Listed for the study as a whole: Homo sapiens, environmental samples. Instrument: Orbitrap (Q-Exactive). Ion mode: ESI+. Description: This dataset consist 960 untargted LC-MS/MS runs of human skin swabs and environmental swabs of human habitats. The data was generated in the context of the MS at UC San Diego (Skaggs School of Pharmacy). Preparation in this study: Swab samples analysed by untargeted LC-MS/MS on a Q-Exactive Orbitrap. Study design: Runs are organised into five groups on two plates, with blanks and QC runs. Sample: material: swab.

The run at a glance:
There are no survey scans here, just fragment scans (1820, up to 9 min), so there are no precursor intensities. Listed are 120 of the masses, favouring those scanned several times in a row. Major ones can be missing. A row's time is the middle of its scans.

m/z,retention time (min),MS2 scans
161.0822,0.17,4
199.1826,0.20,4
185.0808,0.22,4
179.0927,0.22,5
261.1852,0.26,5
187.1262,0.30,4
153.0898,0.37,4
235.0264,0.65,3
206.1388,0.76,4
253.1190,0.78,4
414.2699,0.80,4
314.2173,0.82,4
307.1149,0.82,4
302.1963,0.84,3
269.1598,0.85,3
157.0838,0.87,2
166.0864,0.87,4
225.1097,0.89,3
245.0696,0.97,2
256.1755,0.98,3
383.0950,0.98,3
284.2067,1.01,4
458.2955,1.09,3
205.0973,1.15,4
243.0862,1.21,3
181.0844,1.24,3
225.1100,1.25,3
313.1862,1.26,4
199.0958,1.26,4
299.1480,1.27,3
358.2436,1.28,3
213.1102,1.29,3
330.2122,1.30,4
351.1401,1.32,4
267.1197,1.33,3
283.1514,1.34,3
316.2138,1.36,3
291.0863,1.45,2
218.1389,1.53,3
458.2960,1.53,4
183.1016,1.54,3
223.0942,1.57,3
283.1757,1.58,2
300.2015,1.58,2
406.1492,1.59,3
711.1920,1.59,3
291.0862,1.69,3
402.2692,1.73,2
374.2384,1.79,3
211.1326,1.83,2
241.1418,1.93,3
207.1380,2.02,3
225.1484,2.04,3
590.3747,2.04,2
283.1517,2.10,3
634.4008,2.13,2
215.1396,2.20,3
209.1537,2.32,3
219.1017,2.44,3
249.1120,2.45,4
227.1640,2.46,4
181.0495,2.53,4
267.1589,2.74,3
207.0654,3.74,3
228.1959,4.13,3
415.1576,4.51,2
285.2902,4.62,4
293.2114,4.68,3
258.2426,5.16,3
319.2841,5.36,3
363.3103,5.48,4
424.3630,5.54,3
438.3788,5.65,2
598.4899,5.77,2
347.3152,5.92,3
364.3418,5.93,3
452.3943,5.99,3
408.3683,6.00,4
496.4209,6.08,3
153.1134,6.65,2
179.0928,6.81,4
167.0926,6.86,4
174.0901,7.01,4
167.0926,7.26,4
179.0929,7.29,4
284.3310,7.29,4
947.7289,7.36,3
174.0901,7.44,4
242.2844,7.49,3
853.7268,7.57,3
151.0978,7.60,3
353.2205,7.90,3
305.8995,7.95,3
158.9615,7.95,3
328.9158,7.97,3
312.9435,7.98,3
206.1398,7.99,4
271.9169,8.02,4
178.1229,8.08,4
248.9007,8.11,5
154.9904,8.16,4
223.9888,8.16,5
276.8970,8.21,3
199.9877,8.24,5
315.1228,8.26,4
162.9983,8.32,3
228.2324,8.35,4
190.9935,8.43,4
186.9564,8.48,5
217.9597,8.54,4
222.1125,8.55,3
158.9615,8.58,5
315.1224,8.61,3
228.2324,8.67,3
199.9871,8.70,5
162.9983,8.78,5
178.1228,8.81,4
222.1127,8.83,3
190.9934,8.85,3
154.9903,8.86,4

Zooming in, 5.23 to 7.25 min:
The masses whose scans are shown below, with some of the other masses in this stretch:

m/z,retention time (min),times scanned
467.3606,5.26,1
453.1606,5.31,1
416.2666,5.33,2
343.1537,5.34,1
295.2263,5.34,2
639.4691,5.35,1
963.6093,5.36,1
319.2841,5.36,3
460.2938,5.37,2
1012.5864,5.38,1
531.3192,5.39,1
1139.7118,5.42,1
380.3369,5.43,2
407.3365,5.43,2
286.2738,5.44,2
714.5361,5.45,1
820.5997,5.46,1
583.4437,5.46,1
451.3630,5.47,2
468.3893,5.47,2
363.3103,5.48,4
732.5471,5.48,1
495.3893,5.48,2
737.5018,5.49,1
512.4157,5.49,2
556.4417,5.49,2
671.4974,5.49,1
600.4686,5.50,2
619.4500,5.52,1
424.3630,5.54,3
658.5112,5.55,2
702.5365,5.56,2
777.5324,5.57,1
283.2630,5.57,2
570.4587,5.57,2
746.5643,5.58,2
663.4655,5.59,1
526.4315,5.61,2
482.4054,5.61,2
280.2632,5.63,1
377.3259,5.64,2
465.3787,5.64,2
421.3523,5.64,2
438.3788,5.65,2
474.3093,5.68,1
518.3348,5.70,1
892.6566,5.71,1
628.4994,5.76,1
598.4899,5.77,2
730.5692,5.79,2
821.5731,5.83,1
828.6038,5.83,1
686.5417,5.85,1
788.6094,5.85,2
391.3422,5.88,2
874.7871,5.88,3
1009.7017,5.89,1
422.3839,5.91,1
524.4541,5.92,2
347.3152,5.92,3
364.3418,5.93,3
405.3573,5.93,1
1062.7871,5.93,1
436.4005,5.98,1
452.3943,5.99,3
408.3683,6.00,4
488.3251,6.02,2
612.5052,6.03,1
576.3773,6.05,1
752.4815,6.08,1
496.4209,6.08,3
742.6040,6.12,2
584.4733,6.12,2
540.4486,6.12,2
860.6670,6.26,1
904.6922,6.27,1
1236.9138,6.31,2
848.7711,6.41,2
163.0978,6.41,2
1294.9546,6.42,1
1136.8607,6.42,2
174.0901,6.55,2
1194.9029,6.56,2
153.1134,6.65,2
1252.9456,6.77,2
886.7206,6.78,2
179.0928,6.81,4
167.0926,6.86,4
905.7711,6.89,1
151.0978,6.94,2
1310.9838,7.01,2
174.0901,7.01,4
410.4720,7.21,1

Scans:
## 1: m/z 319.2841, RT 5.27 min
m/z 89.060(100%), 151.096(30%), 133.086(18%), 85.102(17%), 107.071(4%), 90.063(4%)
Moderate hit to Triethylene Glycol Monododecyl Ether, CCCCCCCCCCCCOCCOCCOCCO; C18H38O4 as [M+H]+. The formula is firmer than the structure. Branching and double-bond position are not determined by this spectrum.
Peak formulas, by exact mass: m/z 151.096 C6H15O4+ (loss of C12H24); m/z 107.071 C4H11O3+; m/z 85.102 C6H13+

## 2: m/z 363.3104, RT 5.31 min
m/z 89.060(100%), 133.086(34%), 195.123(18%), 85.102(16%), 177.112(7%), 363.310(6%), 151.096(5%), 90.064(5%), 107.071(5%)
The ion is C20H43O5+. Estimated probability 1.00. Class: Organooxygen compounds.
Peak formulas, by exact mass: m/z 363.310 precursor; m/z 195.123 C8H19O5+ (loss of C12H24); m/z 151.096 C6H15O4+; m/z 107.071 C4H11O3+; m/z 85.102 C6H13+

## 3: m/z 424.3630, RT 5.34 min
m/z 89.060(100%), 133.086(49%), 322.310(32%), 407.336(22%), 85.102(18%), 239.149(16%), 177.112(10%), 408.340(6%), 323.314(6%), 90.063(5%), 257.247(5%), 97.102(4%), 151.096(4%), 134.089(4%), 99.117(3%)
The ion is C22H50NO6+. Estimated probability 1.00. Class: Organooxygen compounds.
Peak formulas, by exact mass: m/z 407.336 C22H47O6+ (loss of NH3); m/z 322.310 C21H40NO+; m/z 239.149 C10H23O6+ (loss of C12H27N); m/z 97.102 C7H13+; m/z 85.102 C6H13+

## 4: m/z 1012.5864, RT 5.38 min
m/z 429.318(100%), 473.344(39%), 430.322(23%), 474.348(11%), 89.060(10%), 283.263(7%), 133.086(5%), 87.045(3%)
By mass alone: 89.060 C4H9O2+.

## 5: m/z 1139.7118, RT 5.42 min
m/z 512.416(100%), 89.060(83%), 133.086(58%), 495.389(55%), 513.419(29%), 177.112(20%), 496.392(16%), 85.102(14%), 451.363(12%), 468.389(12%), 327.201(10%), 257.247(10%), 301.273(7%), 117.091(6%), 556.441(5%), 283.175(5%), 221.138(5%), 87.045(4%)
By mass alone: 117.091 C6H13O2+, 89.060 C4H9O2+, 85.102 C6H13+.

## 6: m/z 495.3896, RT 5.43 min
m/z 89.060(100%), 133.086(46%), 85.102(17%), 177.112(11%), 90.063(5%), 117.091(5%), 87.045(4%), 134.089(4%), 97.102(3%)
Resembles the [M+H]+ spectrum of Laureth-5 (CCCCCCCCCCCCOCCOCCOCCOCCOCCO, m/z 407.3367); the precursor differs by +C4H8O2. Likely C26H54O8, observed as [M+H]+. The link is tentative.
Peak formulas, by exact mass: m/z 177.112 C8H17O4+; m/z 117.091 C6H13O2+; m/z 97.102 C7H13+; m/z 89.060 C4H9O2+; m/z 87.045 C4H7O2+; m/z 85.102 C6H13+

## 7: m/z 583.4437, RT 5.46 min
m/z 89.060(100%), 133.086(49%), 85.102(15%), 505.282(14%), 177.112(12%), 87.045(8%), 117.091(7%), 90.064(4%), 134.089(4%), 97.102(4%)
Likely Polidocanol, CCCCCCCCCCCCOCCOCCOCCOCCOCCOCCOCCOCCOCCO or a close isomer (C30H62O10, [M+H]+). Estimated probability 0.82. Class: Organooxygen compounds.
Peak formulas, by exact mass: m/z 177.112 C8H17O4+; m/z 117.091 C6H13O2+; m/z 89.060 C4H9O2+; m/z 87.045 C4H7O2+; m/z 85.102 C6H13+

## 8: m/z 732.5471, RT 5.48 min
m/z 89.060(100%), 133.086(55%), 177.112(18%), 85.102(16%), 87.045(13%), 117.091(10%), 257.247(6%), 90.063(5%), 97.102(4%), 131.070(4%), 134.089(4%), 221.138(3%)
[M+NH4]+ of C36H74O13; a weak lead is CCCCCCCCCCCCOCCOCCOCCOCCOCCOCCOCCOCCOCCOCCOCCOCCO or something close to it. Estimated probability 0.55. Class: Organooxygen compounds.
Peak formulas, by exact mass: m/z 257.247 C16H33O2+; m/z 177.112 C8H17O4+; m/z 117.091 C6H13O2+; m/z 89.060 C4H9O2+; m/z 87.045 C4H7O2+; m/z 85.102 C6H13+

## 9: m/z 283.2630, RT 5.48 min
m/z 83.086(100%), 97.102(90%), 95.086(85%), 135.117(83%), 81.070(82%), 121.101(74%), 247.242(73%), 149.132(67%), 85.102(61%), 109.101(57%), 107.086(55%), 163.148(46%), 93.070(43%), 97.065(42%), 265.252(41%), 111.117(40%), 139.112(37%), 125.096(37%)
The ion is C18H35O2+. Estimated probability 1.00.
Peak formulas, by exact mass: m/z 265.252 C18H33O+ (loss of H2O); m/z 247.242 C18H31+ (loss of 2 H2O); m/z 149.132 C11H17+; m/z 139.112 C9H15O+ (loss of C9H20O); m/z 135.117 C10H15+; m/z 125.096 C8H13O+ (loss of C10H22O); m/z 121.101 C9H13+; m/z 111.117 C8H15+ (loss of C10H20O2); m/z 109.101 C8H13+ (loss of C10H22O2); m/z 107.086 C8H11+; m/z 97.102 C7H13+ (loss of C11H22O2); m/z 97.065 C6H9O+ (loss of C12H26O); m/z 95.086 C7H11+ (loss of C11H24O2); m/z 93.070 C7H9+; m/z 85.102 C6H13+ (loss of C12H22O2); m/z 83.086 C6H11+; m/z 81.070 C6H9+

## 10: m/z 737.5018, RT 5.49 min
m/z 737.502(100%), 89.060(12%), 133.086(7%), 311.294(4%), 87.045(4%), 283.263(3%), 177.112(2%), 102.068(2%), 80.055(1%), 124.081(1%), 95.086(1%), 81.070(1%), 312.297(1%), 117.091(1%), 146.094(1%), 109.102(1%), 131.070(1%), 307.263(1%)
Comes out with scan 8, and together they fit one molecule, C36H74O13, as [M+NH4]+ there and [M+Na]+ here. The ion is then C36H74NaO13+.
Peak formulas, by exact mass: m/z 737.502 precursor; m/z 311.294 C20H39O2+; m/z 307.263 C20H35O2+; m/z 283.263 C18H35O2+; m/z 177.112 C8H17O4+; m/z 131.070 C6H11O3+; m/z 117.091 C6H13O2+; m/z 109.102 C8H13+; m/z 95.086 C7H11+; m/z 89.060 C4H9O2+; m/z 87.045 C4H7O2+; m/z 81.070 C6H9+

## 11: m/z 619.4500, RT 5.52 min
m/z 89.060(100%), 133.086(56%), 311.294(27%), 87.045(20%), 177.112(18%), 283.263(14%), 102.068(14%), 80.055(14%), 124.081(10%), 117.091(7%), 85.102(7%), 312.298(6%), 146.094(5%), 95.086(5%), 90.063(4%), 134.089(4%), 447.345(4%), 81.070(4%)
By mass alone: 117.091 C6H13O2+, 89.060 C4H9O2+, 87.045 C4H7O2+, 85.102 C6H13+.

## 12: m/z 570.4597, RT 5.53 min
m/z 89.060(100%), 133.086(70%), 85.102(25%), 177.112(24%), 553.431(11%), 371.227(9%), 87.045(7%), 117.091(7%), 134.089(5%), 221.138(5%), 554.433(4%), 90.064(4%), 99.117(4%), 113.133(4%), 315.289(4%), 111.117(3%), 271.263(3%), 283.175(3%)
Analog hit: Polidocanol | CCCCCCCCCCCCOCCOCCOCCOCCOCCOCCOCCOCCOCCO | [M+NH4]+ | delta -30.0106 | -CH2O. That gives C29H60O9 ([M+NH4]+). The formula is firmer than the structure.
Peak formulas, by exact mass: m/z 553.431 C29H61O9+ (loss of NH3); m/z 371.227 C16H35O9+ (loss of C13H29N); m/z 283.175 C12H27O7+; m/z 271.263 C17H35O2+; m/z 221.138 C10H21O5+; m/z 177.112 C8H17O4+; m/z 117.091 C6H13O2+; m/z 113.133 C8H17+; m/z 111.117 C8H15+; m/z 99.117 C7H15+; m/z 89.060 C4H9O2+; m/z 87.045 C4H7O2+; m/z 85.102 C6H13+

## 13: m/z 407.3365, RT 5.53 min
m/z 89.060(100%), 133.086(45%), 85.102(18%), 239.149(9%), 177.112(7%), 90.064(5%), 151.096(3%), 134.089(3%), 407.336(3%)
[M+H]+ of C22H46O6. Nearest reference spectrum Laureth-5, CCCCCCCCCCCCOCCOCCOCCOCCOCCO; the fit is partial, so an isomer is as likely. Chain, branch and double-bond positions are not determined. Class: Organic oxygen compounds > Organooxygen compounds.
Peak formulas, by exact mass: m/z 407.336 precursor; m/z 239.149 C10H23O6+ (loss of C12H24); m/z 151.096 C6H15O4+; m/z 85.102 C6H13+

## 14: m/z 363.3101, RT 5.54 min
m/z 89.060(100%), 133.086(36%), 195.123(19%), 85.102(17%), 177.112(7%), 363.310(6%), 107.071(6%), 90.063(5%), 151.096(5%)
The ion is C20H43O5+. Estimated probability 1.00. Class: Organooxygen compounds.
Peak formulas, by exact mass: m/z 363.310 precursor; m/z 195.123 C8H19O5+ (loss of C12H24); m/z 151.096 C6H15O4+; m/z 107.071 C4H11O3+; m/z 85.102 C6H13+

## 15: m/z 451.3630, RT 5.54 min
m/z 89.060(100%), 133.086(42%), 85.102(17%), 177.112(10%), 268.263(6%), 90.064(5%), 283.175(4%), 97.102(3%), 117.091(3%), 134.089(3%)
The ion is C24H51O7+. Estimated probability 1.00. Class: Organooxygen compounds.
Peak formulas, by exact mass: m/z 283.175 C12H27O7+ (loss of C12H24); m/z 85.102 C6H13+

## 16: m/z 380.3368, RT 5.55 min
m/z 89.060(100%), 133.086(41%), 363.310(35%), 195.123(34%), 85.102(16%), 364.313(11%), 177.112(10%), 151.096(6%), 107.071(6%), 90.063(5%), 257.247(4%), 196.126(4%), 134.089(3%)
Likely 3,6,9,12-Tetraoxatetracosan-1-ol, CCCCCCCCCCCCOCCOCCOCCOCCO or a close isomer (C20H42O5, [M+NH4]+). Estimated probability 0.82. Class: Organooxygen compounds.
Peak formulas, by exact mass: m/z 363.310 C20H43O5+ (loss of NH3); m/z 195.123 C8H19O5+ (loss of C12H27N); m/z 151.096 C6H15O4+; m/z 107.071 C4H11O3+; m/z 85.102 C6H13+

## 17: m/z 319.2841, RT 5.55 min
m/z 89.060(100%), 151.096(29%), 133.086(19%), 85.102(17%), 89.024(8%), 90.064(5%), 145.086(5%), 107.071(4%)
Tentative: Triethylene Glycol Monododecyl Ether (C18H38O4, [M+H]+), CCCCCCCCCCCCOCCOCCOCCO, or a close isomer. Branching and double-bond position are not determined by this spectrum.
Peak formulas, by exact mass: m/z 151.096 C6H15O4+ (loss of C12H24); m/z 107.071 C4H11O3+; m/z 85.102 C6H13+

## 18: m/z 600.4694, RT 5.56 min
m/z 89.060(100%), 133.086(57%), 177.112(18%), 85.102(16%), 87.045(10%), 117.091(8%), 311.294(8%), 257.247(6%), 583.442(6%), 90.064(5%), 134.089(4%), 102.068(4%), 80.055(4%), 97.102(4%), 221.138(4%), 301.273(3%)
Elutes with scan 7, and together they fit one molecule, C30H62O10, as [M+H]+ there and [M+NH4]+ here. The ion is then C30H66NO10+.
Chance of each structure for C30H62O10 [M+NH4]+: CCCCCCCCCCOCC(C)OCC(C)OCCOCCOCCOCCOCCOCCOCCO (0.51); Polidocanol, CCCCCCCCCCCCOCCOCCOCCOCCOCCOCCOCCOCCOCCO (0.03); other (0.46)
Peak formulas, by exact mass: m/z 583.442 C30H63O10+ (loss of NH3); m/z 311.294 C20H39O2+; m/z 257.247 C16H33O2+; m/z 177.112 C8H17O4+; m/z 117.091 C6H13O2+; m/z 89.060 C4H9O2+; m/z 87.045 C4H7O2+; m/z 85.102 C6H13+

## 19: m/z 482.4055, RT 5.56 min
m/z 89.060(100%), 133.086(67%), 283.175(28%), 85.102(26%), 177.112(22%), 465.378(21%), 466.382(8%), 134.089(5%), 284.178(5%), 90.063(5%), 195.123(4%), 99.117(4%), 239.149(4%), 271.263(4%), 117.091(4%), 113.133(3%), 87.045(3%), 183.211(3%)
C25H56NO7+; most likely C25H52O7 as [M+NH4]+. No structure assigned. Estimated probability 0.99. Class: Organooxygen compounds.
Peak formulas, by exact mass: m/z 465.378 C25H53O7+ (loss of NH3); m/z 283.175 C12H27O7+ (loss of C13H29N); m/z 85.102 C6H13+

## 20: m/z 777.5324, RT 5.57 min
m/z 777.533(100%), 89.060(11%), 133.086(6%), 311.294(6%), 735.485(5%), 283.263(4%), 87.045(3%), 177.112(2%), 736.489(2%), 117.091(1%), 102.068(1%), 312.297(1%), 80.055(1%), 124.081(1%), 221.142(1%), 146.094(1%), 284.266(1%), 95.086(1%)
Precursor loses C3H6 to 735.485. By mass alone: 117.091 C6H13O2+, 95.086 C7H11+, 89.060 C4H9O2+, 87.045 C4H7O2+.

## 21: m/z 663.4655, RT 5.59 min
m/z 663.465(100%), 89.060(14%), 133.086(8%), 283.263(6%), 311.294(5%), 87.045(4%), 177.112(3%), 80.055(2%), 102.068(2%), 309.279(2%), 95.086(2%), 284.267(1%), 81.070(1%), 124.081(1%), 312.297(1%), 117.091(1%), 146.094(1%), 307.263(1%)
C33H68NaO11+; most likely C33H68O11 as [M+Na]+. No structure assigned. Estimated probability 0.90. Class: Organooxygen compounds. This ion alone may not settle the call.
Peak formulas, by exact mass: m/z 663.465 precursor; m/z 311.294 C20H39O2+; m/z 309.279 C20H37O2+; m/z 283.263 C18H35O2+; m/z 177.112 C8H17O4+; m/z 117.091 C6H13O2+; m/z 95.086 C7H11+; m/z 89.060 C4H9O2+; m/z 87.045 C4H7O2+; m/z 81.070 C6H9+

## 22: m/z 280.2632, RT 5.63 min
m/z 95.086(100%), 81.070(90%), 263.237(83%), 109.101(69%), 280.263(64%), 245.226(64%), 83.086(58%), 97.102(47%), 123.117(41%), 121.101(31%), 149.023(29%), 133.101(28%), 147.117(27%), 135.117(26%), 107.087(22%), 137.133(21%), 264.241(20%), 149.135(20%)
The ion is C18H34NO+. Estimated probability 0.99.
Peak formulas, by exact mass: m/z 280.263 precursor; m/z 263.237 C18H31O+ (loss of NH3); m/z 245.226 C18H29+ (loss of H2O + NH3); m/z 147.117 C11H15+; m/z 137.133 C10H17+ (loss of C8H17NO); m/z 135.117 C10H15+ (loss of C8H19NO); m/z 123.117 C9H15+ (loss of C9H19NO); m/z 121.101 C9H13+ (loss of C9H21NO); m/z 109.101 C8H13+ (loss of C10H21NO); m/z 97.102 C7H13+ (loss of C11H21NO); m/z 95.086 C7H11+ (loss of C11H23NO); m/z 83.086 C6H11+ (loss of C12H23NO); m/z 81.070 C6H9+ (loss of C12H25NO)

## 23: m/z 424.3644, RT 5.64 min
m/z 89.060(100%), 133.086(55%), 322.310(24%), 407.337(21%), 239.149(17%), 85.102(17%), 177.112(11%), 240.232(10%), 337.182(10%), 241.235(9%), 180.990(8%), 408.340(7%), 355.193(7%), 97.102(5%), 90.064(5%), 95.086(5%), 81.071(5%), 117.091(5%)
The ion is C22H50NO6+. Estimated probability 1.00. Class: Organooxygen compounds.
Peak formulas, by exact mass: m/z 407.337 C22H47O6+ (loss of NH3); m/z 322.310 C21H40NO+; m/z 239.149 C10H23O6+ (loss of C12H27N); m/z 117.091 C6H13O2+; m/z 97.102 C7H13+; m/z 95.086 C7H11+; m/z 85.102 C6H13+; m/z 81.071 C6H9+

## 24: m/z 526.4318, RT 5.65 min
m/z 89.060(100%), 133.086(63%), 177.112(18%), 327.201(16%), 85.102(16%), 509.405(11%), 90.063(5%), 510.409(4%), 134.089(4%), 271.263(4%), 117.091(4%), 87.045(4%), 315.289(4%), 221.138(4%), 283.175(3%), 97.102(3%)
C27H60NO8+; most likely C27H56O8 as [M+NH4]+. No structure assigned. Estimated probability 0.96. Class: Organooxygen compounds.
Chance of each structure for C27H56O8 [M+NH4]+: CCCCCCCCCCCCCOCCOCCOCCOCCOCCOCCOCCO (0.19); CCCCCCCCCCCC(C)OCCOCCOCCOCCOCCOCCOCCO (in silico) (0.10); other (0.71)
Peak formulas, by exact mass: m/z 509.405 C27H57O8+ (loss of NH3); m/z 327.201 C14H31O8+ (loss of C13H29N); m/z 271.263 C17H35O2+; m/z 117.091 C6H13O2+; m/z 85.102 C6H13+

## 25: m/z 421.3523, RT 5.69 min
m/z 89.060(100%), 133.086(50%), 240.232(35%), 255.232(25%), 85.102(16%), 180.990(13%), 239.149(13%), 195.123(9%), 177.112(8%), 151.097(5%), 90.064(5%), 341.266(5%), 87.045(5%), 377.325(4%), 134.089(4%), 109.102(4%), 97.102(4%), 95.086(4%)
C23H49O6+; most likely C23H48O6 as [M+H]+. No structure assigned. Estimated probability 0.96. Class: Organooxygen compounds.
Peak formulas, by exact mass: m/z 239.149 C10H23O6+ (loss of C13H26); m/z 195.123 C8H19O5+; m/z 151.097 C6H15O4+; m/z 87.045 C4H7O2+; m/z 85.102 C6H13+

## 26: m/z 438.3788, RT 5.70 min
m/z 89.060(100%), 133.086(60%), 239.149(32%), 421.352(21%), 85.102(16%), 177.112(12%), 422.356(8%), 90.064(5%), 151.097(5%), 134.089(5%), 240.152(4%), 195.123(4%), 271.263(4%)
Comes out with scan 25, and together they fit one molecule, C23H48O6, as [M+H]+ there and [M+NH4]+ here. That would make the ion C23H52NO6+.
Peak formulas, by exact mass: m/z 421.352 C23H49O6+ (loss of NH3); m/z 239.149 C10H23O6+ (loss of C13H29N); m/z 151.097 C6H15O4+; m/z 85.102 C6H13+

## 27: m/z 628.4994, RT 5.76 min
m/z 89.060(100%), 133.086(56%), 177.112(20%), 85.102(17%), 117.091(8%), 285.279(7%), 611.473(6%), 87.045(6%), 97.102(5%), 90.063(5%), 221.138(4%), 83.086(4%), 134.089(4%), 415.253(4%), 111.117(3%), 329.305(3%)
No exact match. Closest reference: Polidocanol, CCCCCCCCCCCCOCCOCCOCCOCCOCCOCCOCCOCCOCCO ([M+NH4]+ 600.4681), shifted by +28.0313 (+C2H4). So [M+NH4]+ of C32H66O10. Reads as C2H4 more (chain two carbons longer, or two methyls). The formula is firmer than the structure.
Peak formulas, by exact mass: m/z 611.473 C32H67O10+ (loss of NH3); m/z 415.253 C18H39O10+; m/z 329.305 C20H41O3+; m/z 285.279 C18H37O2+; m/z 221.138 C10H21O5+; m/z 177.112 C8H17O4+; m/z 117.091 C6H13O2+; m/z 111.117 C8H15+; m/z 97.102 C7H13+; m/z 89.060 C4H9O2+; m/z 87.045 C4H7O2+; m/z 85.102 C6H13+; m/z 83.086 C6H11+

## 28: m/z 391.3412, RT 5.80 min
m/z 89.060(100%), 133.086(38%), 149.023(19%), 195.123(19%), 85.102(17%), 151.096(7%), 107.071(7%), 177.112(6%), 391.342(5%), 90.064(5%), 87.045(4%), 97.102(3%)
The ion is C22H47O5+. Estimated probability 1.00. Class: Organooxygen compounds.
Peak formulas, by exact mass: m/z 391.342 precursor; m/z 195.123 C8H19O5+ (loss of C14H28); m/z 151.096 C6H15O4+; m/z 107.071 C4H11O3+; m/z 85.102 C6H13+

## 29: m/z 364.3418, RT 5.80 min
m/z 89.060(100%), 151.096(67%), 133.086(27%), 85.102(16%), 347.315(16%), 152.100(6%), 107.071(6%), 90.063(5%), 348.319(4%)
[M+NH4]+ of C20H42O4; a weak lead is 2-[2-(2-tetradecoxyethoxy)ethoxy]ethanol, CCCCCCCCCCCCCCOCCOCCOCCO or something close to it. Estimated probability 0.61. Class: Organooxygen compounds.
Peak formulas, by exact mass: m/z 347.315 C20H43O4+ (loss of NH3); m/z 151.096 C6H15O4+; m/z 107.071 C4H11O3+; m/z 85.102 C6H13+

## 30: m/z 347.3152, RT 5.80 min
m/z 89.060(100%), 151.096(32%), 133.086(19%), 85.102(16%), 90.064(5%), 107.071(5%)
Comes out with scan 29, and the two masses fit one molecule, C20H42O4, as [M+NH4]+ there and [M+H]+ here. The ion is then C20H43O4+.
Peak formulas, by exact mass: m/z 151.096 C6H15O4+ (loss of C14H28); m/z 107.071 C4H11O3+; m/z 85.102 C6H13+

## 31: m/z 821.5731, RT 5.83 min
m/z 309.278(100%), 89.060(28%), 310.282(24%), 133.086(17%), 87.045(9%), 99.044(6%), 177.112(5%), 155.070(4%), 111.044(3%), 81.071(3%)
Best ion formula, uncertain: C42H81N2O13+. This ion alone may not settle the call. Estimated probability 0.59.
Peak formulas, by exact mass: m/z 309.278 C20H37O2+; m/z 177.112 C8H17O4+; m/z 155.070 C8H11O3+; m/z 99.044 C5H7O2+; m/z 89.060 C4H9O2+; m/z 87.045 C4H7O2+

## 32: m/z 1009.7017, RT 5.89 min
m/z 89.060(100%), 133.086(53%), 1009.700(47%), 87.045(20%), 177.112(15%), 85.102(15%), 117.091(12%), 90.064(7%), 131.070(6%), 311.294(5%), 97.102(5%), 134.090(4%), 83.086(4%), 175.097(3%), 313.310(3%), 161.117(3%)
By mass alone: 131.070 C6H11O3+, 117.091 C6H13O2+, 89.060 C4H9O2+, 87.045 C4H7O2+, 85.102 C6H13+.

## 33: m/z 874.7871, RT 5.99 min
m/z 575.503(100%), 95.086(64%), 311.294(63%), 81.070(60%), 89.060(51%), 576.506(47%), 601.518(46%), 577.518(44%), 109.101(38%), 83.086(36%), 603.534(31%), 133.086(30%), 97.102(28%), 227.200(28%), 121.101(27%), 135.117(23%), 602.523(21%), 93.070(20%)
[M+NH4]+ of TG 52:3, C55H100O6 (rule-based lipid annotation).
Peak formulas, by exact mass: m/z 603.534 C39H71O4+; m/z 601.518 C39H69O4+; m/z 575.503 C37H67O4+; m/z 311.294 C20H39O2+; m/z 227.200 C14H27O2+; m/z 135.117 C10H15+; m/z 121.101 C9H13+; m/z 109.101 C8H13+; m/z 97.102 C7H13+; m/z 95.086 C7H11+; m/z 93.070 C7H9+; m/z 83.086 C6H11+; m/z 81.070 C6H9+

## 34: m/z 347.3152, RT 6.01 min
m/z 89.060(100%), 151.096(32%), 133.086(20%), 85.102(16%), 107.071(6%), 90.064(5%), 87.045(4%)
This mass peaks at the same time as that of scan 29, and together they fit one molecule, C20H42O4, as [M+NH4]+ there and [M+H]+ here. So this ion is probably C20H43O4+.
Peak formulas, by exact mass: m/z 151.096 C6H15O4+ (loss of C14H28); m/z 107.071 C4H11O3+; m/z 85.102 C6H13+

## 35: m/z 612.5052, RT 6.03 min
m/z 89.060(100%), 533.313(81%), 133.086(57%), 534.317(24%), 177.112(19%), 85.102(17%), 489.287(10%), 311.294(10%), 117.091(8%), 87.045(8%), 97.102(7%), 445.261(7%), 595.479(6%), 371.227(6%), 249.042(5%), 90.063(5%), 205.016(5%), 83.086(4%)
C32H70NO9+; most likely C32H66O9 as [M+NH4]+. No structure assigned. Estimated probability 0.98. Class: Organooxygen compounds.
Chance of each structure for C32H66O9 [M+NH4]+: CCCCCCCCCCCCCCCCOCCOCCOCCOCCOCCOCCOCCOCCO (0.43); other (0.57)
Peak formulas, by exact mass: m/z 595.479 C32H67O9+ (loss of NH3); m/z 371.227 C16H35O9+; m/z 311.294 C20H39O2+; m/z 117.091 C6H13O2+; m/z 97.102 C7H13+; m/z 87.045 C4H7O2+; m/z 85.102 C6H13+; m/z 83.086 C6H11+

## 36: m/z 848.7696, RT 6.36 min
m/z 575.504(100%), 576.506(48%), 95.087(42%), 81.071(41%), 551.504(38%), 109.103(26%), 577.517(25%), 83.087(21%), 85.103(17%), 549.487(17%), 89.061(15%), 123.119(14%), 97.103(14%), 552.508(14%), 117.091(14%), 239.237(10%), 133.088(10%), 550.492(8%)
Lipid: TG 50:2 (C53H98O6, [M+NH4]+).
Peak formulas, by exact mass: m/z 575.504 C37H67O4+; m/z 551.504 C35H67O4+; m/z 549.487 C35H65O4+; m/z 239.237 C16H31O+; m/z 117.091 C6H13O2+; m/z 81.071 C6H9+

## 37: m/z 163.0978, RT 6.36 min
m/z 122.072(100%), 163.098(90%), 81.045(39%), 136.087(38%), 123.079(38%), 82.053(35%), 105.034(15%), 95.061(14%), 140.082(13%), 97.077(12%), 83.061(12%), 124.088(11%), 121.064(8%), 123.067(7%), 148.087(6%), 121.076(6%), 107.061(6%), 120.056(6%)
The ion is C8H11N4+. Estimated probability 1.00.
Peak formulas, by exact mass: m/z 163.098 precursor; m/z 136.087 C7H10N3+ (loss of HCN); m/z 124.088 C6H10N3+ (loss of C2HN); m/z 123.079 C6H9N3+•; m/z 123.067 C5H7N4+ (loss of C3H4); m/z 122.072 C6H8N3+ (loss of C2H3N); m/z 121.076 C7H9N2+ (loss of CH2N2); m/z 120.056 C6H6N3+ (loss of C2H5N); m/z 107.061 C6H7N2+ (loss of C2H4N2); m/z 97.077 C5H9N2+ (loss of C3H2N2); m/z 95.061 C5H7N2+ (loss of C3H4N2); m/z 83.061 C4H7N2+ (loss of C4H4N2); m/z 81.045 C4H5N2+ (loss of C4H6N2)

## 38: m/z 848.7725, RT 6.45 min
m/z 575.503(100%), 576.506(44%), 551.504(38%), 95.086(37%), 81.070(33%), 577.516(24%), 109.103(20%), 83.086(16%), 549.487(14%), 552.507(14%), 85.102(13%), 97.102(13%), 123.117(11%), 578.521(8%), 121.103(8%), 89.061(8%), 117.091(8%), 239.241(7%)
[M+NH4]+ of TG 50:2, C53H98O6 (rule-based lipid annotation).
Peak formulas, by exact mass: m/z 575.503 C37H67O4+; m/z 551.504 C35H67O4+; m/z 549.487 C35H65O4+; m/z 123.117 C9H15+; m/z 117.091 C6H13O2+; m/z 97.102 C7H13+; m/z 95.086 C7H11+; m/z 85.102 C6H13+; m/z 83.086 C6H11+; m/z 81.070 C6H9+

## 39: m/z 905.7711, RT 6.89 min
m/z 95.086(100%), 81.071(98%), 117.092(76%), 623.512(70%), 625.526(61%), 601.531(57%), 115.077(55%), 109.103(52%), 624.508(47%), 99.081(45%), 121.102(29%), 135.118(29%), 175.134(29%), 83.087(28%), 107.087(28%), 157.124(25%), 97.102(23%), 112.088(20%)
By mass alone: 135.118 C10H15+, 95.086 C7H11+, 81.071 C6H9+.

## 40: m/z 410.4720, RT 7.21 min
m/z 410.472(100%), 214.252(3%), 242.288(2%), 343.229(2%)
The ion is C28H60N+.

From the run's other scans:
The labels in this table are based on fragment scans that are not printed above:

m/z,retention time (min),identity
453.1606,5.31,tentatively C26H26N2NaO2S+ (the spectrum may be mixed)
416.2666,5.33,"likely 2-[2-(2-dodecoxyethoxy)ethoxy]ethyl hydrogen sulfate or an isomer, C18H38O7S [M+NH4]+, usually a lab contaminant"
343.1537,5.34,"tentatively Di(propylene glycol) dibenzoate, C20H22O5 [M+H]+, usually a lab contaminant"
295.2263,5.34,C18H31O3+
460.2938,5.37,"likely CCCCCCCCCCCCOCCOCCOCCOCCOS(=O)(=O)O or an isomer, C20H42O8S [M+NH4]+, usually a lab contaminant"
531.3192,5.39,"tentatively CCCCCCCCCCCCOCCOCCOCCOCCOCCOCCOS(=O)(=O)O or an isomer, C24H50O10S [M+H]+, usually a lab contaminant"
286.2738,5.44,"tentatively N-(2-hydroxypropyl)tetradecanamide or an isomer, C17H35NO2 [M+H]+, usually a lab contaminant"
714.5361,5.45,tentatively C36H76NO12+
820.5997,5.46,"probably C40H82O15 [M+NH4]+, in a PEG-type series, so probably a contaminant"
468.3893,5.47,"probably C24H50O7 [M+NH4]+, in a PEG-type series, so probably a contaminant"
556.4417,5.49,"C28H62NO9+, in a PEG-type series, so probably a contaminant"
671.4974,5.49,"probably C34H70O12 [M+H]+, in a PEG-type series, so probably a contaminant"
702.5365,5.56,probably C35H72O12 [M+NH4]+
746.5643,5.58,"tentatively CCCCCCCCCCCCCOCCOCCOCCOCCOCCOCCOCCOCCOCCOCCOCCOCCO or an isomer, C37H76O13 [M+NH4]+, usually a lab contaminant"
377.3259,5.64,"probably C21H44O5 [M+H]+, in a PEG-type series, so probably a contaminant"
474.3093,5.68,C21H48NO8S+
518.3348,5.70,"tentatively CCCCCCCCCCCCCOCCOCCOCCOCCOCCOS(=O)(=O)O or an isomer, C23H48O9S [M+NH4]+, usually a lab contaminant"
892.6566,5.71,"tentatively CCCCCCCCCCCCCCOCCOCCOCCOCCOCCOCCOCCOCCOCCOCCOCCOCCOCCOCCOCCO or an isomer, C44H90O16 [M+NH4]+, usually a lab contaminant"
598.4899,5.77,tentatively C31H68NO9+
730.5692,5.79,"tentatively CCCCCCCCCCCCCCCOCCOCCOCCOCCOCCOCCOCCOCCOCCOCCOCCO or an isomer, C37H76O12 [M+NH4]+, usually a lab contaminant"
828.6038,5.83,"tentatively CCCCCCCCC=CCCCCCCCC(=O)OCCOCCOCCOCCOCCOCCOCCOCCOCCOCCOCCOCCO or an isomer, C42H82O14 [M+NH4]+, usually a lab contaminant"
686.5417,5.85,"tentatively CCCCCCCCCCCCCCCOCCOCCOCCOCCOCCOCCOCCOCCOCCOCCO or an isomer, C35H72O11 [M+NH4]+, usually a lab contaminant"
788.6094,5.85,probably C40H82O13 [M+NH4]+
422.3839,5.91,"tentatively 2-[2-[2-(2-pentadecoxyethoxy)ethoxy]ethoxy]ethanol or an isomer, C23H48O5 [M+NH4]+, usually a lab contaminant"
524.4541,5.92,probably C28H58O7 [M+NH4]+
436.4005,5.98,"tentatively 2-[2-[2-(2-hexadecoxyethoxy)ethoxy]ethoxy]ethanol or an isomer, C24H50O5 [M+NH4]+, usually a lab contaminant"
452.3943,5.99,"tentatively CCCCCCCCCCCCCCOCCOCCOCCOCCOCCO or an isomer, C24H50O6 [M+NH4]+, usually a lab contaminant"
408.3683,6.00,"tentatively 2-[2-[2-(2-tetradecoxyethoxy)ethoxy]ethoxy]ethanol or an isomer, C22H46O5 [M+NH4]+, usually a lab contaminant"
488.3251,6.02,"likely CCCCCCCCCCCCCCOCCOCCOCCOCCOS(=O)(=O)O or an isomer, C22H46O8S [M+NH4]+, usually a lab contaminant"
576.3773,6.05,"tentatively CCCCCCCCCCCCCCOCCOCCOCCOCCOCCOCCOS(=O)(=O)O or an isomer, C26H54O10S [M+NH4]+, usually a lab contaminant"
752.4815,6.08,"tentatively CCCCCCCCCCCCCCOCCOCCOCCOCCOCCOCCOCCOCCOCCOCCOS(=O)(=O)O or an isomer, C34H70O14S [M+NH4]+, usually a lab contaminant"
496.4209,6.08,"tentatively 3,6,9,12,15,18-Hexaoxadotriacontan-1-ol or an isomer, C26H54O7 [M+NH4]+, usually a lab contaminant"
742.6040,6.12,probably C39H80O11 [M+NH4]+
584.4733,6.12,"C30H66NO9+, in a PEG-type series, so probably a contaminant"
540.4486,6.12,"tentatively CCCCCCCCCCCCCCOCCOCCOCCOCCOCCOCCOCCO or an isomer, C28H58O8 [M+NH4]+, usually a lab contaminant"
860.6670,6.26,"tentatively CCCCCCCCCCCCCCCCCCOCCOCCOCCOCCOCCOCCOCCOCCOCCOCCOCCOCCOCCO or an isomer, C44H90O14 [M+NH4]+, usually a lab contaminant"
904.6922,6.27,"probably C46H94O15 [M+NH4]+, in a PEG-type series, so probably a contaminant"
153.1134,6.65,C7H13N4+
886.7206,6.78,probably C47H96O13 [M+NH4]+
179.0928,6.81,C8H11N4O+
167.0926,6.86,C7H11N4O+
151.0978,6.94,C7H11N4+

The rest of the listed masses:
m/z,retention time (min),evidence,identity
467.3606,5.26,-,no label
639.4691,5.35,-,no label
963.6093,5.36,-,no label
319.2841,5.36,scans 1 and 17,"tentatively Triethylene Glycol Monododecyl Ether or an isomer, C18H38O4 [M+H]+, usually a lab contaminant"
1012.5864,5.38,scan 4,no label
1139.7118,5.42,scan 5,no label
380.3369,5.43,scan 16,"likely 3,6,9,12-Tetraoxatetracosan-1-ol or an isomer, C20H42O5 [M+NH4]+, usually a lab contaminant"
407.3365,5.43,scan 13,"tentatively Laureth-5 or an isomer, C22H46O6 [M+H]+, usually a lab contaminant"
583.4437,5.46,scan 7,"likely Polidocanol or an isomer, C30H62O10 [M+H]+, usually a lab contaminant"
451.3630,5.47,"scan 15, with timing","probably [M+H]+ of the molecule that gives 468.3893 (C24H50O7), in a PEG-type series, so probably a contaminant"
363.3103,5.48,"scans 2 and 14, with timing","probably [M+H]+ of the molecule that gives 380.3369 (likely 3,6,9,12-Tetraoxatetracosan-1-ol or an isomer), usually a lab contaminant"
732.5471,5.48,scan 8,"tentatively CCCCCCCCCCCCOCCOCCOCCOCCOCCOCCOCCOCCOCCOCCOCCOCCO or an isomer, C36H74O13 [M+NH4]+, usually a lab contaminant"
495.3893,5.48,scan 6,"probably C26H54O8 [M+H]+, in a PEG-type series, so probably a contaminant"
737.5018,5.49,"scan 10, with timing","probably [M+Na]+ of the molecule that gives 732.5471 (C36H74O13), usually a lab contaminant"
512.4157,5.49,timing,"probably [M+NH4]+ of the molecule that gives 495.3893 (C26H54O8), in a PEG-type series, so probably a contaminant"
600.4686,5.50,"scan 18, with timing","probably [M+NH4]+ of the molecule that gives 583.4437 (likely Polidocanol or an isomer), usually a lab contaminant"
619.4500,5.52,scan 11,no label
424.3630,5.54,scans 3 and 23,"C22H50NO6+, in a PEG-type series, so probably a contaminant"
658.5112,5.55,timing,probably [M+NH4]+ of the molecule that gives 663.4655 (C33H68O11)
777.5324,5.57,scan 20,no label
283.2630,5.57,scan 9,C18H35O2+
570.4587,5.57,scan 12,"probably C29H60O9 [M+NH4]+, in a PEG-type series, so probably a contaminant"
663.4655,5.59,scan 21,probably C33H68O11 [M+Na]+
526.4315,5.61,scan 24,"probably C27H56O8 [M+NH4]+, in a PEG-type series, so probably a contaminant"
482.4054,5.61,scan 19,"probably C25H52O7 [M+NH4]+, in a PEG-type series, so probably a contaminant"
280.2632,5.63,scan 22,C18H34NO+
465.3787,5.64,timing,"probably [M+H]+ of the molecule that gives 482.4054 (C25H52O7), in a PEG-type series, so probably a contaminant"
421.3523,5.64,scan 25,"probably C23H48O6 [M+H]+, in a PEG-type series, so probably a contaminant"
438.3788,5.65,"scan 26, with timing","probably [M+NH4]+ of the molecule that gives 421.3523 (C23H48O6), in a PEG-type series, so probably a contaminant"
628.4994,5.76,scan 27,"probably C32H66O10 [M+NH4]+, in a PEG-type series, so probably a contaminant"
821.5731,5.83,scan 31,tentatively C42H81N2O13+
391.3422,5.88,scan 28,C22H47O5+
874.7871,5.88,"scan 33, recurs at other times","TG 52:3, C55H100O6 [M+NH4]+ (perhaps background, or a peak's tail)"
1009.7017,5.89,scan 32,no label
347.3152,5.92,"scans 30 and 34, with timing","probably [M+H]+ of the molecule that gives 364.3418 (tentatively 2-[2-(2-tetradecoxyethoxy)ethoxy]ethanol or an isomer), usually a lab contaminant"
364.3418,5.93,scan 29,"tentatively 2-[2-(2-tetradecoxyethoxy)ethoxy]ethanol or an isomer, C20H42O4 [M+NH4]+, usually a lab contaminant"
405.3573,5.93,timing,"probably [M+H]+ of the molecule that gives 422.3839 (C23H48O5), usually a lab contaminant"
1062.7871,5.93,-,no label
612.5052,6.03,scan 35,probably C32H66O9 [M+NH4]+
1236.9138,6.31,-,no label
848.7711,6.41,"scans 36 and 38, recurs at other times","TG 50:2, C53H98O6 [M+NH4]+ (perhaps background, or a peak's tail)"
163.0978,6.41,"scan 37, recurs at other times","C8H11N4+ (perhaps background, or a peak's tail)"
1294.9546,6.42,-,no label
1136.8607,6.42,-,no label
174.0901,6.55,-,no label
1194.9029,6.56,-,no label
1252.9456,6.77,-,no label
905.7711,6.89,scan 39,no label
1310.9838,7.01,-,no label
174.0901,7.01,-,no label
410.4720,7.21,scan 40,probably C28H60N+

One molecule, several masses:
- At 5.43 min, 2 masses probably come from one molecule, likely 3,6,9,12-Tetraoxatetracosan-1-ol or an isomer (C20H42O5), usually a lab contaminant: 380.3369 [M+NH4]+ and 363.3103 [M+H]+.
- At 5.46 min, 2 masses probably come from one molecule, likely Polidocanol or an isomer (C30H62O10), usually a lab contaminant: 583.4437 [M+H]+ and 600.4686 [M+NH4]+.
- At 5.47 min, 2 masses probably come from one molecule, C24H50O7, in a PEG-type series, so probably a contaminant: 468.3893 [M+NH4]+ and 451.3630 [M+H]+.
- At 5.48 min, 2 masses probably come from one molecule, tentatively CCCCCCCCCCCCOCCOCCOCCOCCOCCOCCOCCOCCOCCOCCOCCOCCO or an isomer (C36H74O13), usually a lab contaminant: 732.5471 [M+NH4]+ and 737.5018 [M+Na]+.
- At 5.48 min, 2 masses probably come from one molecule, C26H54O8, in a PEG-type series, so probably a contaminant: 495.3893 [M+H]+ and 512.4157 [M+NH4]+.
- At 5.59 min, 2 masses probably come from one molecule, C33H68O11: 663.4655 [M+Na]+ and 658.5112 [M+NH4]+.
- At 5.61 min, 2 masses probably come from one molecule, C25H52O7, in a PEG-type series, so probably a contaminant: 482.4054 [M+NH4]+ and 465.3787 [M+H]+.
- At 5.64 min, 2 masses probably come from one molecule, C23H48O6, in a PEG-type series, so probably a contaminant: 421.3523 [M+H]+ and 438.3788 [M+NH4]+.
- At 5.91 min, 2 masses probably come from one molecule, tentatively 2-[2-[2-(2-pentadecoxyethoxy)ethoxy]ethoxy]ethanol or an isomer (C23H48O5), usually a lab contaminant: 422.3839 [M+NH4]+ and 405.3573 [M+H]+.
- At 5.93 min, 2 masses probably come from one molecule, tentatively 2-[2-(2-tetradecoxyethoxy)ethoxy]ethanol or an isomer (C20H42O4), usually a lab contaminant: 364.3418 [M+NH4]+ and 347.3152 [M+H]+.